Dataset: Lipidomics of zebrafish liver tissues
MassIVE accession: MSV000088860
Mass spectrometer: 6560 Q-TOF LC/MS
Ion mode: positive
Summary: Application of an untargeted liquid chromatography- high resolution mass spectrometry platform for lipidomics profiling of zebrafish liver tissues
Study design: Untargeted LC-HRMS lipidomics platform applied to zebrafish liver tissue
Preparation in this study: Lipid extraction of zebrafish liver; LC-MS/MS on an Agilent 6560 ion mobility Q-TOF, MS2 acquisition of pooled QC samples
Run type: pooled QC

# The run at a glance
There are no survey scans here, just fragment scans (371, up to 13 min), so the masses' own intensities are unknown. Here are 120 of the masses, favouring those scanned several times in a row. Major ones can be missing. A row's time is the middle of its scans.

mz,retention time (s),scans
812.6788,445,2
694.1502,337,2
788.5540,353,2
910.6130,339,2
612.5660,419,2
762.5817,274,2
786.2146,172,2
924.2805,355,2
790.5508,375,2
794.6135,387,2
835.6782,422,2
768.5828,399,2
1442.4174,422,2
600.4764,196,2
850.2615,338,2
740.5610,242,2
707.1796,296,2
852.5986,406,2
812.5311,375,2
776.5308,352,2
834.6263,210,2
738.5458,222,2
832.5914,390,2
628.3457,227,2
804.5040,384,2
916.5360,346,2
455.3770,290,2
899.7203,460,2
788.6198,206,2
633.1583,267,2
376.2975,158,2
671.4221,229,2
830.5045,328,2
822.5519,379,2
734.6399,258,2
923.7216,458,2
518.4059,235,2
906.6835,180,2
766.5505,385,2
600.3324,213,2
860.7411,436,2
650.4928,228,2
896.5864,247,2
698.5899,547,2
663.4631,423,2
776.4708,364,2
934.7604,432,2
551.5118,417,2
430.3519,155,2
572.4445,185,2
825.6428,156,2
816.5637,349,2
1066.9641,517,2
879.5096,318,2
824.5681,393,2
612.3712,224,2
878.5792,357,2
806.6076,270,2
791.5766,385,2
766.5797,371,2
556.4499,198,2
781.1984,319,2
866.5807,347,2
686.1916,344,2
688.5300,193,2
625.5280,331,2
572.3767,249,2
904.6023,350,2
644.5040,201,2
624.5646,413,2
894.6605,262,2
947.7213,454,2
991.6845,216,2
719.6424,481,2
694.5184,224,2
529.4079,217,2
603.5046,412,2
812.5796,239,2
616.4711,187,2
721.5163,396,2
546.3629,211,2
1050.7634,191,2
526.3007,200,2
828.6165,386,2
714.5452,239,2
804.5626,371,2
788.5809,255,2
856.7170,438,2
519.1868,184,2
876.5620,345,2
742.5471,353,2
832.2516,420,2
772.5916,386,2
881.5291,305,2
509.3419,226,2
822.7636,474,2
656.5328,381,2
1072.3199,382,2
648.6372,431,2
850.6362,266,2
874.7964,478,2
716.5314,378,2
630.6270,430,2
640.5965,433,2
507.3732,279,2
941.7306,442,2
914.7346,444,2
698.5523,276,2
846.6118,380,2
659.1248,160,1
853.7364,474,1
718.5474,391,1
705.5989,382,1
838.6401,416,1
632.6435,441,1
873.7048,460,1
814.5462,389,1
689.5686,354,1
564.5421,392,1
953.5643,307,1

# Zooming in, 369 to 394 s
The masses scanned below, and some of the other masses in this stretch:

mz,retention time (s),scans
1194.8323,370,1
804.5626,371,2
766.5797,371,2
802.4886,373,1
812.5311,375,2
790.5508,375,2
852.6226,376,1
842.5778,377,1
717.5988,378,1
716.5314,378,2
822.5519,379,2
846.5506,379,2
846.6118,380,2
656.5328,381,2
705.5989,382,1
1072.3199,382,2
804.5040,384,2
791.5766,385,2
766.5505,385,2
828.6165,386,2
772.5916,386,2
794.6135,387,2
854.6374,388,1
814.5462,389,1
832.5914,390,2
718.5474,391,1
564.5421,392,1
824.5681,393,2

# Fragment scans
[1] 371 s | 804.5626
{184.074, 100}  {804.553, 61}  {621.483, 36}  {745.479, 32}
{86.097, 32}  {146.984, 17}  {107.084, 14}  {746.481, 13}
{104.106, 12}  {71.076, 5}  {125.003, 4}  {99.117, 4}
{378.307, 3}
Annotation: Ion formula probably C44H80NNaO8P+. Confidence 0.62. Class: Glycerophospholipids.
Peak assignments: 804.553 precursor; 745.479 C41H71NaO8P+ (C3H9N lost); 146.984 C4H4O4P+; 104.106 C5H14NO+; 86.097 C5H12N+

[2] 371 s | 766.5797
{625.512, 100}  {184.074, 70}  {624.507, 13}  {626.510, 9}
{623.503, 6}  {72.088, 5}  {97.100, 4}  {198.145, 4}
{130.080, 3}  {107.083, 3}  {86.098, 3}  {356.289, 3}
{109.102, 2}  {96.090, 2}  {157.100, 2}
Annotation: Level 3: PC O-36:5 | C44H80NO7P | [M+H]+.
Peak assignments: 184.074 C5H15NO4P+

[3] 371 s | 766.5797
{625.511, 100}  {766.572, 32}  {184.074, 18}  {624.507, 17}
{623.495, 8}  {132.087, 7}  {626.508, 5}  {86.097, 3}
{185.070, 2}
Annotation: Ion formula probably C44H81NO7P+. Confidence 0.82. Class: Glycerophospholipids.
Peak assignments: 766.572 precursor; 626.508 C33H73NO7P+; 184.074 C5H15NO4P+

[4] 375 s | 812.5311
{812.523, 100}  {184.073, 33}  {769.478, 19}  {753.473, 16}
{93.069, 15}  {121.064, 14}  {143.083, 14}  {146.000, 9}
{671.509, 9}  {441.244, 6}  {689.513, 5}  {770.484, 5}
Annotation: Composition C45H76NNaO8P+; not identified further. Confidence 0.91. Class: Glycerophospholipids. This ion alone may not settle the call.
Peak assignments: 812.523 precursor; 769.478 C43H71NaO8P+ (C2H5N lost); 753.473 C42H69NNaO7P+•; 146.000 C4H5NO3P+; 121.064 C8H9O+; 93.069 C7H9+

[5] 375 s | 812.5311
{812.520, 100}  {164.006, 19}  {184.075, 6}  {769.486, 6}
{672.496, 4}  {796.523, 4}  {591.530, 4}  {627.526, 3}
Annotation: Composition C45H76NNaO8P+; not identified further. This ion alone may not settle the call.

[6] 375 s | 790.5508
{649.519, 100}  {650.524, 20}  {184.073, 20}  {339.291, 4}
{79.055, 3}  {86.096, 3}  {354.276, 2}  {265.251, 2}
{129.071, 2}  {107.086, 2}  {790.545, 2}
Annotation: Composition C45H77NO8P+; not identified further. Confidence 1.00. Class: Glycerophospholipids.
Peak assignments: 790.545 precursor; 649.519 C43H69O4+; 184.073 C5H15NO4P+

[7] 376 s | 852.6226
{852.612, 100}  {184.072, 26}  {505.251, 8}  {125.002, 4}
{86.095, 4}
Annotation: Likely the lipid PC 40:5;O (C48H86NO9P, [M+H]+). Confidence 0.72.
Peak assignments: 852.612 precursor; 184.072 C5H15NO4P+; 86.095 C5H12N+

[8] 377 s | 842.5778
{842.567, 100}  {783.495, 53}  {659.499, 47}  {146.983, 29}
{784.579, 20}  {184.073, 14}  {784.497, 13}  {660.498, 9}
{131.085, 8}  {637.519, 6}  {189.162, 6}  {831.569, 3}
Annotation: C47H82NNaO8P+; most likely C47H82NO8P as [M+Na]+. No structure assigned. Confidence 0.90. Class: Glycerophospholipids.
Peak assignments: 842.567 precursor; 783.495 C44H73NaO8P+ (C3H9N lost); 131.085 C10H11+

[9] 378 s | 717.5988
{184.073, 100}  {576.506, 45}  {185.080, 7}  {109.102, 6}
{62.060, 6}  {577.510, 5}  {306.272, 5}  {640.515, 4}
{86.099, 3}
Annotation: Level 3: SM 35:1;O2 | C40H81N2O6P | [M+H]+. Only the total of carbons and double bonds is known.
Peak assignments: 184.073 C5H15NO4P+; 109.102 C8H13+; 62.060 C2H8NO+

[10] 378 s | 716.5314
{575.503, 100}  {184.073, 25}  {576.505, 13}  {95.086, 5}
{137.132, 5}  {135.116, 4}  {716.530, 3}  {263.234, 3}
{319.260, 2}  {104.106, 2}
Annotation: Lipid: PE 34:2 (C39H74NO8P, [M+H]+).
Peak assignments: 716.530 precursor; 575.503 C37H67O4+; 137.132 C10H17+; 95.086 C7H11+

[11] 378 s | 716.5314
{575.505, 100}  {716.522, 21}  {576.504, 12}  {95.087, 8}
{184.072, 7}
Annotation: Ion formula probably C39H75NO8P+. Confidence 0.90. Class: Glycerophospholipids.
Peak assignments: 716.522 precursor; 575.505 C37H67O4+; 184.072 C5H15NO4P+

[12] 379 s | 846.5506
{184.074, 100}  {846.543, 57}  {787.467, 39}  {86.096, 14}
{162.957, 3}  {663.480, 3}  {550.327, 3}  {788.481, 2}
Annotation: Losses from the precursor: C3H9N to 787.467. Fragments with one fitting formula: 86.096 C5H12N+. No formula scored well. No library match.

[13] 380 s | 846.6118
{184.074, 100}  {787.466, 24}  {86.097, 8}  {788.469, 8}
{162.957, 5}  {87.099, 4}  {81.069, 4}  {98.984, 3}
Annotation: Ion formula probably C49H85NO8P+. Confidence 0.89. Class: Glycerophospholipids. This scan alone may not settle the call.
Peak assignments: 184.074 C5H15NO4P+; 86.097 C5H12N+

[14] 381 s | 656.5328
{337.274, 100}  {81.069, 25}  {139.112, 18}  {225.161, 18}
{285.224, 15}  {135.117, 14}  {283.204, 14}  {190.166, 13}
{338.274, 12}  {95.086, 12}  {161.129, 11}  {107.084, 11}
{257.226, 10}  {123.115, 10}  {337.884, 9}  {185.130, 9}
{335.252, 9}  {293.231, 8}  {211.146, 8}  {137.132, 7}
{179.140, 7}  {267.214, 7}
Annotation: C41H70NO5+; most likely C41H66O5 as [M+NH4]+. No structure assigned. Confidence 0.85. Class: Glycerolipids.
Peak assignments: 337.274 C21H37O3+; 293.231 C15H33O5+; 283.204 C20H27O+; 257.226 C19H29+; 139.112 C9H15O+; 137.132 C10H17+; 135.117 C10H15+; 107.084 C8H11+; 95.086 C7H11+; 81.069 C6H9+

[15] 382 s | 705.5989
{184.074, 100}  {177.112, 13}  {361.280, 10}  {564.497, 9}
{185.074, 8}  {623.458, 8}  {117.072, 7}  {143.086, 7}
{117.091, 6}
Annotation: sphingomyelin; SM 34:0;O2; C39H81N2O6P; [M+H]+.
Peak assignments: 184.074 C5H15NO4P+; 143.086 C11H11+; 117.091 C6H13O2+

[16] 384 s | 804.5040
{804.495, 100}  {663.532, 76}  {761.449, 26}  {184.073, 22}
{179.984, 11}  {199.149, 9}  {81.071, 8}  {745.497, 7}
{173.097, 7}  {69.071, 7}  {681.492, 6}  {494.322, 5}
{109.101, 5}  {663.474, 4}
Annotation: Fragments with one fitting formula: 109.101 C8H13+, 81.071 C6H9+. No formula scored well. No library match.

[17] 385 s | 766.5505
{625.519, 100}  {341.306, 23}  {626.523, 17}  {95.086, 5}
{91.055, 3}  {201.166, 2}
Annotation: Composition C43H77NO8P+; not identified further. Confidence 1.00. Class: Glycerophospholipids.
Peak assignments: 625.519 C41H69O4+; 341.306 C21H41O3+; 95.086 C7H11+

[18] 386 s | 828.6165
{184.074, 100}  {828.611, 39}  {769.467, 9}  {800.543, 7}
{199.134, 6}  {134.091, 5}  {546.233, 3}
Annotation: C46H87NO9P+; most likely C46H86NO9P as [M+H]+. No structure assigned. Confidence 0.80.
Peak assignments: 828.611 precursor; 184.074 C5H15NO4P+

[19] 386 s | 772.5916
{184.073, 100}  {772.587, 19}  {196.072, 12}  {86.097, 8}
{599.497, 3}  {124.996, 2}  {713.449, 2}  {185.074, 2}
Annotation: Composition C43H83NO8P+; not identified further. Confidence 1.00. Class: Glycerophospholipids.
Peak assignments: 772.587 precursor; 196.072 C10H12O4+•; 184.073 C5H15NO4P+; 86.097 C5H12N+

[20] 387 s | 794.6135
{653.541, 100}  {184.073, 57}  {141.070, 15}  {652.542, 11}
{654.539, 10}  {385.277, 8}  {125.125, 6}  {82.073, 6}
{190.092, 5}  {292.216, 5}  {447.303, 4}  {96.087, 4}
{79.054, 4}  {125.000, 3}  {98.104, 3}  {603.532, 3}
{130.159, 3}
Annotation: Lipid: PC O-38:5 (C46H84NO7P, [M+H]+). Only the total of carbons and double bonds is known.
Peak assignments: 654.539 C35H77NO7P+; 652.542 C39H75NO4P+; 447.303 C27H44O3P+; 184.073 C5H15NO4P+; 141.070 C11H9+

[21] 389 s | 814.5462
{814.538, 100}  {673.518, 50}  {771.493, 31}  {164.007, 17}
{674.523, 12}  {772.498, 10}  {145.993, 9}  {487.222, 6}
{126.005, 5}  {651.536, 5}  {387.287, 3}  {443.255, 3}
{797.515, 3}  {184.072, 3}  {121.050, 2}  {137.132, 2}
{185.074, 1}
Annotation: C45H78NNaO8P+; most likely C45H78NO8P as [M+Na]+. No structure assigned. Confidence 0.77. Class: Glycerophospholipids.
Peak assignments: 814.538 precursor; 771.493 C43H73NaO8P+ (C2H5N lost); 487.222 C25H37NaO6P+; 164.007 C2H8NNaO4P+; 137.132 C10H17+; 121.050 C4H9O4+

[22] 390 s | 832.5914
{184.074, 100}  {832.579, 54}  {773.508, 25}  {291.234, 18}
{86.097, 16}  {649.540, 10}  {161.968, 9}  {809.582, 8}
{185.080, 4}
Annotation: C48H83NO8P+; most likely C48H82NO8P as [M+H]+. No structure assigned. Confidence 0.94. Class: Glycerophospholipids.
Peak assignments: 832.579 precursor; 773.508 C45H74O8P+ (C3H9N lost); 184.074 C5H15NO4P+; 86.097 C5H12N+

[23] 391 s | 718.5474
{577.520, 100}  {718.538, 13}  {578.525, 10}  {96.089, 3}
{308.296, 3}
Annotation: phosphatidylethanolamine; PE 34:1; C39H76NO8P; [M+H]+.
Peak assignments: 718.538 precursor; 577.520 C37H69O4+

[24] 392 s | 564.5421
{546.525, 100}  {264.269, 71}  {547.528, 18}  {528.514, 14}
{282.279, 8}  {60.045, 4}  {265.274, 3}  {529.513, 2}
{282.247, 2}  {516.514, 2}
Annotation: Fragments are those of a ceramide. Mass fits Cer 18:1;O2/18:1, C36H69NO3, as [M+H]+.
Peak assignments: 546.525 C36H68NO2+ (H2O lost); 528.514 C36H66NO+ (2 H2O lost); 282.279 C18H36NO+; 264.269 C18H34N+

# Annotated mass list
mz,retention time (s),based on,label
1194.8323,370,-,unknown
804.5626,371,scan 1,tentatively C44H80NNaO8P+
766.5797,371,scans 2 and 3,"PC O-36:5, C44H80NO7P [M+H]+"
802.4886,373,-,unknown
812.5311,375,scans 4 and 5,probably C45H76NNaO8P+
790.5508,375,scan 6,C45H77NO8P+
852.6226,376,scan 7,"likely PC 40:5;O, C48H86NO9P [M+H]+"
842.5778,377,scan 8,probably C47H82NO8P [M+Na]+
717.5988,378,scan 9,"SM 35:1;O2, C40H81N2O6P [M+H]+"
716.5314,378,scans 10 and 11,"PE 34:2, C39H74NO8P [M+H]+"
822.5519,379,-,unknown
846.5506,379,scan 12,unknown
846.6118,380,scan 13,tentatively C49H85NO8P+
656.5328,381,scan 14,probably C41H66O5 [M+NH4]+
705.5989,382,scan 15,"SM 34:0;O2, C39H81N2O6P [M+H]+"
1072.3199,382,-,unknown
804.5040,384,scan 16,unknown
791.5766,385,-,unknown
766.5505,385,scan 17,C43H77NO8P+
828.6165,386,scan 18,probably C46H86NO9P [M+H]+
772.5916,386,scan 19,C43H83NO8P+
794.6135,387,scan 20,"PC O-38:5, C46H84NO7P [M+H]+"
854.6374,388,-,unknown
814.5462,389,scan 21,probably C45H78NO8P [M+Na]+
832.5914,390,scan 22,probably C48H82NO8P [M+H]+
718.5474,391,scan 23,"PE 34:1, C39H76NO8P [M+H]+"
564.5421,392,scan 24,"Cer 18:1;O2/18:1, C36H69NO3 [M+H]+"
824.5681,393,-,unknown